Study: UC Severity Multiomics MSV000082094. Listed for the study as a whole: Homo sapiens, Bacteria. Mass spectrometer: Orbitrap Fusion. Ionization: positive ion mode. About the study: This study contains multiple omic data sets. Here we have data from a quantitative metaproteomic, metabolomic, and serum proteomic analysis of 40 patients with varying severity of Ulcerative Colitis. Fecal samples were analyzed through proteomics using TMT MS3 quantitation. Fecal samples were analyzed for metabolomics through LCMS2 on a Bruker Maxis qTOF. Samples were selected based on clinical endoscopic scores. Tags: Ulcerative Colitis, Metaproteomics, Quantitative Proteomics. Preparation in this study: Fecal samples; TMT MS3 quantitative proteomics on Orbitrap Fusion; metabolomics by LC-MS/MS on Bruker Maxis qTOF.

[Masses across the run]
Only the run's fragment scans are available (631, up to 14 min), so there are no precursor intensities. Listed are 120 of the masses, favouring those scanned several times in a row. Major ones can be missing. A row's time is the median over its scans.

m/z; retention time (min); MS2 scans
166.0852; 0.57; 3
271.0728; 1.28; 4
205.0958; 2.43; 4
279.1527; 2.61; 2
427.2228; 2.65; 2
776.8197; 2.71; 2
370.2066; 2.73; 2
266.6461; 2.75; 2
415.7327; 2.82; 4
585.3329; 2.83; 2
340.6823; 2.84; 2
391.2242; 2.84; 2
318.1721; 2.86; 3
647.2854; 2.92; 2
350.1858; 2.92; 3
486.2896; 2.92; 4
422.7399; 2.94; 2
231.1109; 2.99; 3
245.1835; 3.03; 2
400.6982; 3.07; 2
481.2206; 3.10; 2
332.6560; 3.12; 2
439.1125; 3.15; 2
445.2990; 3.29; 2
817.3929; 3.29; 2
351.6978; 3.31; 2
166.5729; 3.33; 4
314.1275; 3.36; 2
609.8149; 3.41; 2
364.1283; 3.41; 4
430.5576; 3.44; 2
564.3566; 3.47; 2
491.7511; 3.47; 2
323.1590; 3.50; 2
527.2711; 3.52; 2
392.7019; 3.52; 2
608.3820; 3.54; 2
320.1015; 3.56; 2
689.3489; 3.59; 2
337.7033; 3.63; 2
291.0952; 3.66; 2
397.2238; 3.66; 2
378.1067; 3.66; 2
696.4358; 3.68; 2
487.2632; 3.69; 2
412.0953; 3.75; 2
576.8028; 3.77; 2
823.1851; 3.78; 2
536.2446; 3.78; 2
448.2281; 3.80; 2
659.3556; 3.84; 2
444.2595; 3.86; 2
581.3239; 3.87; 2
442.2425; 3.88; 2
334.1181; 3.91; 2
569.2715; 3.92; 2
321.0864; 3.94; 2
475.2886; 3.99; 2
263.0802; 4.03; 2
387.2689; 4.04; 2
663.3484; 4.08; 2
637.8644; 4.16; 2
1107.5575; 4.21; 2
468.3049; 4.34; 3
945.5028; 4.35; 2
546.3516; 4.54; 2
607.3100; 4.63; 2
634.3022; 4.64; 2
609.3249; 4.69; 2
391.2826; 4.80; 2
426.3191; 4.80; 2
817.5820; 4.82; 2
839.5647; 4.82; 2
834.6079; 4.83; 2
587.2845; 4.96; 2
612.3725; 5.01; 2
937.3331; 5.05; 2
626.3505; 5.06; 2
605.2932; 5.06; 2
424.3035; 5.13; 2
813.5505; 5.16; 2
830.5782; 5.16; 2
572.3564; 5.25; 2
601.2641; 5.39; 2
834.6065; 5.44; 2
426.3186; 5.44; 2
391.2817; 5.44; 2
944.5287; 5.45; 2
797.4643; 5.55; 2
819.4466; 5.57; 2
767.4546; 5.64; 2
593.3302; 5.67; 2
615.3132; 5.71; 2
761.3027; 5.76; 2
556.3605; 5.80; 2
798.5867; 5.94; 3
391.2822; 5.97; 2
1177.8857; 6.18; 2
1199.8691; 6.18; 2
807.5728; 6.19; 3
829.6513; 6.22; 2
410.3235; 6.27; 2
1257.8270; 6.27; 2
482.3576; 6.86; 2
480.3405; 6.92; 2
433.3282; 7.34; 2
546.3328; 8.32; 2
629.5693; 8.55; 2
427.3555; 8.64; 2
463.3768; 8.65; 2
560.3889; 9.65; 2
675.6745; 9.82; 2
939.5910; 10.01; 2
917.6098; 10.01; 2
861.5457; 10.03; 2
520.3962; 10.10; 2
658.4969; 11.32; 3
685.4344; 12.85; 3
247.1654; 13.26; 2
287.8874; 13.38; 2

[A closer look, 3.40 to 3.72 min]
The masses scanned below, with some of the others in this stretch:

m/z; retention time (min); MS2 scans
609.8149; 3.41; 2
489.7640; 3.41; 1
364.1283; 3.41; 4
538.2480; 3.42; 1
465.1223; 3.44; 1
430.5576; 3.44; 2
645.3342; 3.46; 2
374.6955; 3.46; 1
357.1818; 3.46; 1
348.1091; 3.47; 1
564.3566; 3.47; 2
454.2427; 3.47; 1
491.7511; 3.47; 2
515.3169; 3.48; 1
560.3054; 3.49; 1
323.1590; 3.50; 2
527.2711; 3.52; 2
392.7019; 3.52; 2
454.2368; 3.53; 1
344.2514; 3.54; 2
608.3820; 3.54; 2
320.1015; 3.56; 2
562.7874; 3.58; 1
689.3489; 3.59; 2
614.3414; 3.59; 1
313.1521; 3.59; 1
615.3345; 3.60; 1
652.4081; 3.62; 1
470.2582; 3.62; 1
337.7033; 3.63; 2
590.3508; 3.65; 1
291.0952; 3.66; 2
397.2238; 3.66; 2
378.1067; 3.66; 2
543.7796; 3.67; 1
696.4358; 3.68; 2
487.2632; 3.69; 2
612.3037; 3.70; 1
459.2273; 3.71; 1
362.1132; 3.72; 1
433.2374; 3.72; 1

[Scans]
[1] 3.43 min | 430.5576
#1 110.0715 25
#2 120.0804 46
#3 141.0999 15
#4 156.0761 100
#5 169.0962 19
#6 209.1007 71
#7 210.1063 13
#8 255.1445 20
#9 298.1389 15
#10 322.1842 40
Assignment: By mass alone: 120.0804 C8H10N+. Formula: undetermined. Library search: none.

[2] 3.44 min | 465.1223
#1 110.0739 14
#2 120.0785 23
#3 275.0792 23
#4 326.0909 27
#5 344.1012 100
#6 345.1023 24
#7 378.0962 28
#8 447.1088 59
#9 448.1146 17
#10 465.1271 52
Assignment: Tentative formulas, best first: C19H21N4O10+ 0.20. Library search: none.

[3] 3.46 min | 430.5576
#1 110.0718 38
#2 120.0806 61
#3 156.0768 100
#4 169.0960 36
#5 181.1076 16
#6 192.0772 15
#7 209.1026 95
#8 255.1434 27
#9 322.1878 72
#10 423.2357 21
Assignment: By mass alone: 120.0806 C8H10N+. Formula: undetermined. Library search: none.

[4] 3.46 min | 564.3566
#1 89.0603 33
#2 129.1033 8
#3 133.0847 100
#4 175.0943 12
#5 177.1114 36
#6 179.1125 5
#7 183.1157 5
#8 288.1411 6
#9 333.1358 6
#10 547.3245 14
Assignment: [M+NH4]+ of C24H50O13, probably dodecaethylene glycol, OCCOCCOCCOCCOCCOCCOCCOCCOCCOCCOCCOCCO.
Candidates for C24H50O13 [M+NH4]+, with the chance of each: dodecaethylene glycol, OCCOCCOCCOCCOCCOCCOCCOCCOCCOCCOCCOCCO (78%); something else (22%)
Peaks: 89.0603 = C4H9O2+ from *CCOCCO; 133.0847 = C6H13O3+ from *CCOCCOCCO; 175.0943 = C8H15O4+; 177.1114 = C8H17O4+ from *CCOCCOCCOCCO; 183.1157 = C14H15+; 288.1411 = C13H22NO6+; 333.1358 = C11H25O11+

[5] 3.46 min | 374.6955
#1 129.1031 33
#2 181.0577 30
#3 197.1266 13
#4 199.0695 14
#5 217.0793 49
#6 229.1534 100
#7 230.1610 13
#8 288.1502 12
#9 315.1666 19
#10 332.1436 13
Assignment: Formula: undetermined. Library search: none.

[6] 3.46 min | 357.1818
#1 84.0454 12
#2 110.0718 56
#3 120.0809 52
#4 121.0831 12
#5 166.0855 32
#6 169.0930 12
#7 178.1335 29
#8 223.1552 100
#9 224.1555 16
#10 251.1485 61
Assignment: By mass alone: 120.0809 C8H10N+, 84.0454 C4H6NO+. Formula: undetermined. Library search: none.

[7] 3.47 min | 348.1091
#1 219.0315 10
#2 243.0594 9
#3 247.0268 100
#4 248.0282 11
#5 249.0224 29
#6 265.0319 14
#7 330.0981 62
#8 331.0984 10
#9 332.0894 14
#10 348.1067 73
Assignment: Neutral losses: H2O to 330.0981. Formula: undetermined. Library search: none.

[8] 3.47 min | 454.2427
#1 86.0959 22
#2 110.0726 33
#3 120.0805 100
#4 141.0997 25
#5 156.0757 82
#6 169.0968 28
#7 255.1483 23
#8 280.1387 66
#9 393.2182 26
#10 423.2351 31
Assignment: By mass alone: 120.0805 C8H10N+, 86.0959 C5H12N+. Formula: undetermined. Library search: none.

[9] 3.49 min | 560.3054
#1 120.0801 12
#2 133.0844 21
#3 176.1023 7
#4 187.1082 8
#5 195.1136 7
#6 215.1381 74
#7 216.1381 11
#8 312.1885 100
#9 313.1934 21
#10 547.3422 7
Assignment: C28H42N5O7+; most likely C28H41N5O7 as [M+H]+. No structure assigned. Class: Polypeptides.
Candidates for C28H41N5O7 [M+H]+, with the chance of each: CC(C)C(NC(=O)C1CCCN1C(=O)C1CCCN1C(=O)C(NC(=O)C(N)Cc1ccccc1)C(C)O)C(=O)O (in silico) (22%); something else (78%)
Peaks: 120.0801 = C8H10N+; 176.1023 = C6H14N3O3+; 187.1082 = C8H15N2O3+; 195.1136 = C10H15N2O2+; 215.1381 = C10H19N2O3+; 216.1381 = C14H18NO+

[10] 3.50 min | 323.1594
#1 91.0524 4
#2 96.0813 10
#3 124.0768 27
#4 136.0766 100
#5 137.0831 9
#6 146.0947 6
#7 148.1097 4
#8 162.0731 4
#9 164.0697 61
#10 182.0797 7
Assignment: The ion is C16H23N2O5+.

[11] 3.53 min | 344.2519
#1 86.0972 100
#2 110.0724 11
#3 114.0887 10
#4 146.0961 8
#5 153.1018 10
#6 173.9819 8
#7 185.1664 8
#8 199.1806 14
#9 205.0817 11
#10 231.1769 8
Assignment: Ion formula probably C17H34N3O4+. A better scan would help confirm this.
Candidates for C17H33N3O4 [M+H]+, with the chance of each: Leu-Val-Leu, CC(C)CC(N)C(=O)NC(C(=O)NC(CC(C)C)C(=O)O)C(C)C (6%); Ile-Ile-Val, CCC(C)C(N)C(=O)NC(C(=O)NC(C(=O)O)C(C)C)C(C)CC (4%); something else (90%)
Peaks: 86.0972 = C5H12N+; 146.0961 = C10H12N+; 153.1018 = C8H13N2O+; 199.1806 = C11H23N2O+

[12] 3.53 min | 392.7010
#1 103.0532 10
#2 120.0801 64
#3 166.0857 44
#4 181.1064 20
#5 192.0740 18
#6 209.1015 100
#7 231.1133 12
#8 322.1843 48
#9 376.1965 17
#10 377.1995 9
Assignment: By mass alone: 120.0801 C8H10N+. Formula: undetermined. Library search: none.

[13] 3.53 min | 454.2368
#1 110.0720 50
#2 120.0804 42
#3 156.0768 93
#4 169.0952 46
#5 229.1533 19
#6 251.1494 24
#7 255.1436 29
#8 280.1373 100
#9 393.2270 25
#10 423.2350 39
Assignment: By mass alone: 120.0804 C8H10N+. Formula: undetermined. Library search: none.

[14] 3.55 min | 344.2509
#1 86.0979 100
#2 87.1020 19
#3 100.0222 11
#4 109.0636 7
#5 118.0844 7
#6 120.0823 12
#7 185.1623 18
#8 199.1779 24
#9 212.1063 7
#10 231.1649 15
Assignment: Ion formula probably C17H34N3O4+.

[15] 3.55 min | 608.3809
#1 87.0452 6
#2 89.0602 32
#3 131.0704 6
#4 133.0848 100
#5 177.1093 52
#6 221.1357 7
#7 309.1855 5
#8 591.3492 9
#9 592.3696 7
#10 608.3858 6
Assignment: HO-PEG13-OH, OCCOCCOCCOCCOCCOCCOCCOCCOCCOCCOCCOCCOCCO; C26H54O14, [M+NH4]+. No standard was run. Class: Organooxygen compounds.
Candidates for C26H54O14 [M+NH4]+, with the chance of each: HO-PEG13-OH, OCCOCCOCCOCCOCCOCCOCCOCCOCCOCCOCCOCCOCCO (92%); something else (8%)
Peaks: 89.0602 = C4H9O2+ from *CCOCCO; 131.0704 = C6H11O3+; 133.0848 = C6H13O3+ from *CCOCCOCCO; 221.1357 = C10H21O5+ from *CCOCCOCCOCCOCCO; 309.1855 = C21H25O2+; 608.3858 = C26H58NO14+ precursor

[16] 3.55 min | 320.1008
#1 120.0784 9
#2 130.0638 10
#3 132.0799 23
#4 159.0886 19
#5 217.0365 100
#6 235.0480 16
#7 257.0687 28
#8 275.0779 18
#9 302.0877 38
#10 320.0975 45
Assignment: Neutral losses: CH3NO to 275.0779. Tentative formulas, best first: C9H24NO7P2+ 0.77. If right, neutral C9H23NO7P2, [M+H]+. Under C9H24NO7P2+: peaks explained: 302.0877 C9H22NO6P2+, 275.0779 C8H21O6P2+, 257.0687 C8H19O5P2+, 235.0480 C5H17O6P2+, 217.0365 C5H15O5P2+, 132.0799 C9H10N+, 130.0638 C9H8N+. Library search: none.

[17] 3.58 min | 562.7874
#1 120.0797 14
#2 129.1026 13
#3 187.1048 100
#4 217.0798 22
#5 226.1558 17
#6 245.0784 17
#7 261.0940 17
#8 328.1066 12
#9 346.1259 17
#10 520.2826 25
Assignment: By mass alone: 129.1026 C6H13N2O+. Formula: undetermined. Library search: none.

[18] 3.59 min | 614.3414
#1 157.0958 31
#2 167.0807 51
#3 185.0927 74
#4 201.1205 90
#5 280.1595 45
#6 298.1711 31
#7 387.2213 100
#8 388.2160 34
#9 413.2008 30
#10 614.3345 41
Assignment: Formula: undetermined. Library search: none.

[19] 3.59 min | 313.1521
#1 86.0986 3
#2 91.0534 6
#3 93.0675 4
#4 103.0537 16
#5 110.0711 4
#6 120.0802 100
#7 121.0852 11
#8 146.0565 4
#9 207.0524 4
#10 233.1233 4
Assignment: Likely Phe-Phe, NC(Cc1ccccc1)C(=O)NC(Cc1ccccc1)C(=O)O or a close isomer (C18H20N2O3, [M+H]+). Class: Carboxylic acids and derivatives.
Peaks: 91.0534 = C7H7+; 103.0537 = C8H7+; 120.0802 = C8H10N+

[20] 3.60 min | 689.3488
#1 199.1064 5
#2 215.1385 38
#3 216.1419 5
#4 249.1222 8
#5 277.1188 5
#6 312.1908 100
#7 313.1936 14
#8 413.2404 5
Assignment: C33H49N6O10+; most likely C33H48N6O10 as [M+H]+. No structure assigned.
Candidates for C33H48N6O10 [M+H]+, with the chance of each: CC(C)C(NC(=O)C1CCCN1C(=O)C1CCCN1C(=O)C(NC(=O)C(Cc1ccccc1)NC(=O)C(N)CCC(=O)O)C(C)O)C(=O)O (in silico) (21%); something else (79%)
Peaks: 199.1064 = C9H15N2O3+; 215.1385 = C10H19N2O3+; 249.1222 = C13H17N2O3+; 312.1908 = C15H26N3O4+

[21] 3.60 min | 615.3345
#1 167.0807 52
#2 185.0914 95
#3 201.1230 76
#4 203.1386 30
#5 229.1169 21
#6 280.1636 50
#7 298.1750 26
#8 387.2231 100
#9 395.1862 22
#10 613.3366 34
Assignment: C27H47N6O10+; most likely C27H46N6O10 as [M+H]+. No structure assigned. Class: Polypeptides.
Peaks: 167.0807 = C8H11N2O2+; 185.0914 = C8H13N2O3+; 201.1230 = C9H17N2O3+; 203.1386 = C9H19N2O3+; 280.1636 = C14H22N3O3+; 298.1750 = C14H24N3O4+

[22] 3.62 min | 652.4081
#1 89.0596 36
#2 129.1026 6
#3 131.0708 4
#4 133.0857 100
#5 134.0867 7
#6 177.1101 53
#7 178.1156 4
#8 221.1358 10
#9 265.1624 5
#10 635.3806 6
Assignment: [M+NH4]+ of C28H58O15. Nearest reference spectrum HO-PEG14-OH, OCCOCCOCCOCCOCCOCCOCCOCCOCCOCCOCCOCCOCCOCCO; the fit is partial, so an isomer is as likely.
Peaks: 89.0596 = C4H9O2+; 131.0708 = C6H11O3+; 133.0857 = C6H13O3+; 177.1101 = C8H17O4+; 221.1358 = C10H21O5+

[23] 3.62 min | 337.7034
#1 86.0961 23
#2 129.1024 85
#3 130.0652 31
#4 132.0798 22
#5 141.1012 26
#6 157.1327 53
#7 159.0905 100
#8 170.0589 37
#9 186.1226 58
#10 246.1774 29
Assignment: By mass alone: 130.0652 C9H8N+, 86.0961 C5H12N+. Formula: undetermined. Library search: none.

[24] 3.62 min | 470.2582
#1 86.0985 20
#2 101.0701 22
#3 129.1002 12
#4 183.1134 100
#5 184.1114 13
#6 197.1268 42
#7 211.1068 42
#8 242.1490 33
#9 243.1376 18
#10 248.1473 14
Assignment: Ion formula probably C21H36N5O7+. A better scan would help confirm this.
Peaks: 101.0701 = C4H9N2O+; 183.1134 = C9H15N2O2+; 184.1114 = C13H14N+; 197.1268 = C10H17N2O2+; 211.1068 = C10H15N2O3+; 242.1490 = C11H20N3O3+; 243.1376 = C16H19O2+

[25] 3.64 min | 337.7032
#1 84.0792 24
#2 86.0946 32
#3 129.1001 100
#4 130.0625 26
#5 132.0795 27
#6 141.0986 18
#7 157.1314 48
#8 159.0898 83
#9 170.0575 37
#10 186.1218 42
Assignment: By mass alone: 86.0946 C5H12N+, 84.0792 C5H10N+. Formula: undetermined. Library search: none.

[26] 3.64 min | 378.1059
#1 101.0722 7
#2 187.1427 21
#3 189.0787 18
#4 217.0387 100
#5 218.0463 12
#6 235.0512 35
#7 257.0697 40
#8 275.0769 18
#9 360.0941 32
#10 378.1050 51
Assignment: C17H17FN3O6+; most likely C17H16FN3O6 as [M+H]+. No structure assigned. Class: Carboxylic acids and derivatives.
Candidates for C17H16FN3O6 [M+H]+, with the chance of each: O=C(O)CNC(=O)CNc1cc2c(cc1F)c(=O)c(C(=O)O)cn2C1CC1 (in silico) (11%); something else (89%)
Peaks: 257.0697 = C14H10FN2O2+; 360.0941 = C17H15FN3O5+ (loss of H2O); 378.1050 = C17H17FN3O6+ precursor

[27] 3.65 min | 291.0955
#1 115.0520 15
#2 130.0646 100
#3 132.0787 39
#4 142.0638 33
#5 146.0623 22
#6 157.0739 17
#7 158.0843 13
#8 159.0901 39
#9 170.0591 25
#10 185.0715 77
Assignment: Likely Malonyltryptophan, O=C(O)CC(=O)NC(Cc1c[nH]c2ccccc12)C(=O)O or a close isomer (C14H14N2O5, [M+H]+).
Candidates for C14H14N2O5 [M+H]+, with the chance of each: Malonyltryptophan, O=C(O)CC(=O)NC(Cc1c[nH]c2ccccc12)C(=O)O (37%); COC(=O)C(=O)NC(Cc1c[nH]c2ccccc12)C(=O)O (in silico) (3%); something else (60%)
Peaks: 130.0646 = C9H8N+; 132.0787 = C9H10N+; 142.0638 = C10H8N+; 157.0739 = C10H9N2+; 159.0901 = C10H11N2+; 170.0591 = C11H8NO+; 185.0715 = C11H9N2O+

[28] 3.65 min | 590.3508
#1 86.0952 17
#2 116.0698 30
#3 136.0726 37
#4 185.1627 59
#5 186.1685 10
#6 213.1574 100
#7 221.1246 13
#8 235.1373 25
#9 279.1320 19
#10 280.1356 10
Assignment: [M+H]+ of C30H47N5O7; a weak lead is CC(C)CC(N)C(=O)NC(C(=O)NC(C(=O)NC(Cc1ccc(O)cc1)C(=O)N1CCCC1C(=O)O)C(C)C)C(C)C or something close to it.
Candidates for C30H47N5O7 [M+H]+, with the chance of each: CC(C)CC(N)C(=O)NC(C(=O)NC(C(=O)NC(Cc1ccc(O)cc1)C(=O)N1CCCC1C(=O)O)C(C)C)C(C)C (40%); something else (60%)
Peaks: 86.0952 = C5H12N+; 116.0698 = C5H10NO2+; 235.1373 = C8H19N4O4+; 279.1320 = C14H19N2O4+

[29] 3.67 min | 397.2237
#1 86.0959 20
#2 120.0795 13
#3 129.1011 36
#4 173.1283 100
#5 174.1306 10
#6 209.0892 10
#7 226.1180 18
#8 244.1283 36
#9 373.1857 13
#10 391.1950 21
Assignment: By mass alone: 86.0959 C5H12N+. Formula: undetermined. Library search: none.

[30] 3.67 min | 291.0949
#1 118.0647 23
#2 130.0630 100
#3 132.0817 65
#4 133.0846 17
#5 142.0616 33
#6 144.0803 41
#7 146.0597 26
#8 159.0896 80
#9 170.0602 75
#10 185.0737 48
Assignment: Likely Malonyltryptophan, O=C(O)CC(=O)NC(Cc1c[nH]c2ccccc12)C(=O)O or a close isomer (C14H14N2O5, [M+H]+). A better scan would help confirm this.
Candidates for C14H14N2O5 [M+H]+, with the chance of each: Malonyltryptophan, O=C(O)CC(=O)NC(Cc1c[nH]c2ccccc12)C(=O)O (26%); something else (74%)
Peaks: 118.0647 = C8H8N+; 144.0803 = C10H10N+; 146.0597 = C9H8NO+; 159.0896 = C10H11N2+; 170.0602 = C11H8NO+

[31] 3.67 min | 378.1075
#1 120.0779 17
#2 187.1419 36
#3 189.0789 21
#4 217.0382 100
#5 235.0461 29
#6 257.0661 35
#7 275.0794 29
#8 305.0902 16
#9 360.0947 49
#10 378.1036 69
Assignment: Tentative formulas, best first: C15H19F3N3O3S+ 0.46. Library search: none.

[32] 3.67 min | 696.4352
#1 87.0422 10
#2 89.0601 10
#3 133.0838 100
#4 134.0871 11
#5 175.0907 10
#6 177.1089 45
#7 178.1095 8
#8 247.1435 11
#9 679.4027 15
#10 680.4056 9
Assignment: [M+NH4]+ of C30H62O16, probably HO-PEG15-OH, OCCOCCOCCOCCOCCOCCOCCOCCOCCOCCOCCOCCOCCOCCOCCO. Class: Organooxygen compounds.
Candidates for C30H62O16 [M+NH4]+, with the chance of each: HO-PEG15-OH, OCCOCCOCCOCCOCCOCCOCCOCCOCCOCCOCCOCCOCCOCCOCCO (85%); something else (15%)
Peaks: 87.0422 = C4H7O2+; 89.0601 = C4H9O2+ from *CCOCCO; 133.0838 = C6H13O3+ from *CCOCCOCCO; 679.4027 = C30H63O16+ (loss of NH3); 680.4056 = C29H62NO16+ (loss of CH4)

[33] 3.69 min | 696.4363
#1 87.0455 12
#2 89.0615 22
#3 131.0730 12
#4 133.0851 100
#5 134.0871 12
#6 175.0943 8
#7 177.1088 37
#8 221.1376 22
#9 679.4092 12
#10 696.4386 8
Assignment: [M+NH4]+ of C30H62O16, probably HO-PEG15-OH, OCCOCCOCCOCCOCCOCCOCCOCCOCCOCCOCCOCCOCCOCCOCCO. A better scan would help confirm this.
Candidates for C30H62O16 [M+NH4]+, with the chance of each: HO-PEG15-OH, OCCOCCOCCOCCOCCOCCOCCOCCOCCOCCOCCOCCOCCOCCOCCO (79%); something else (21%)
Peaks: 133.0851 = C6H13O3+ from *CCOCCOCCO; 175.0943 = C8H15O4+; 221.1376 = C10H21O5+ from *CCOCCOCCOCCOCCO; 679.4092 = C30H63O16+ (loss of NH3); 696.4386 = C30H66NO16+ precursor

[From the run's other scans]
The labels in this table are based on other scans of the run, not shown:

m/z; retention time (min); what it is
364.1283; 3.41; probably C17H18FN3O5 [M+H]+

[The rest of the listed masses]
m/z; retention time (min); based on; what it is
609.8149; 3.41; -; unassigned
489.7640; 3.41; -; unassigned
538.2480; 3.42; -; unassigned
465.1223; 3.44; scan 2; unassigned
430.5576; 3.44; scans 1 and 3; unassigned
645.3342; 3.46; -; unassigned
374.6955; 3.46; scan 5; unassigned
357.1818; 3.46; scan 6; unassigned
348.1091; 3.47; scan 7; unassigned
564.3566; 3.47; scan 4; likely dodecaethylene glycol, C24H50O13 [M+NH4]+, usually a lab contaminant
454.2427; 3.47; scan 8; unassigned
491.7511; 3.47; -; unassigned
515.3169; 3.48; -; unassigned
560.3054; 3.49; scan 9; probably C28H41N5O7 [M+H]+
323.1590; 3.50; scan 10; probably C16H23N2O5+
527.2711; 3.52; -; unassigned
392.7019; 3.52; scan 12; unassigned
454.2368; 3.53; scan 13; unassigned
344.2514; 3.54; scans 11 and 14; tentatively C17H34N3O4+
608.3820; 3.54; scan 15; HO-PEG13-OH, C26H54O14 [M+NH4]+, usually a lab contaminant
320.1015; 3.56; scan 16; unassigned
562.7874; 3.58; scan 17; unassigned
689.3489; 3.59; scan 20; probably C33H48N6O10 [M+H]+
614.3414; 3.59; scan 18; unassigned
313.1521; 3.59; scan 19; likely Phe-Phe or an isomer, C18H20N2O3 [M+H]+
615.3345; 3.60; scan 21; probably C27H46N6O10 [M+H]+
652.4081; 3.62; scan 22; tentatively HO-PEG14-OH or an isomer, C28H58O15 [M+NH4]+, usually a lab contaminant
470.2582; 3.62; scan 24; tentatively C21H36N5O7+
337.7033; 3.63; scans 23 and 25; unassigned
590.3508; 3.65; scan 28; tentatively CC(C)CC(N)C(=O)NC(C(=O)NC(C(=O)NC(Cc1ccc(O)cc1)C(=O)N1CCCC1C(=O)O)C(C)C)C(C)C or an isomer, C30H47N5O7 [M+H]+
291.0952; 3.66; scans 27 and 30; likely Malonyltryptophan or an isomer, C14H14N2O5 [M+H]+
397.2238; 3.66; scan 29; unassigned
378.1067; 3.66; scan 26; probably C17H16FN3O6 [M+H]+
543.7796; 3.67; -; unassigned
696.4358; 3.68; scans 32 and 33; likely HO-PEG15-OH, C30H62O16 [M+NH4]+, usually a lab contaminant
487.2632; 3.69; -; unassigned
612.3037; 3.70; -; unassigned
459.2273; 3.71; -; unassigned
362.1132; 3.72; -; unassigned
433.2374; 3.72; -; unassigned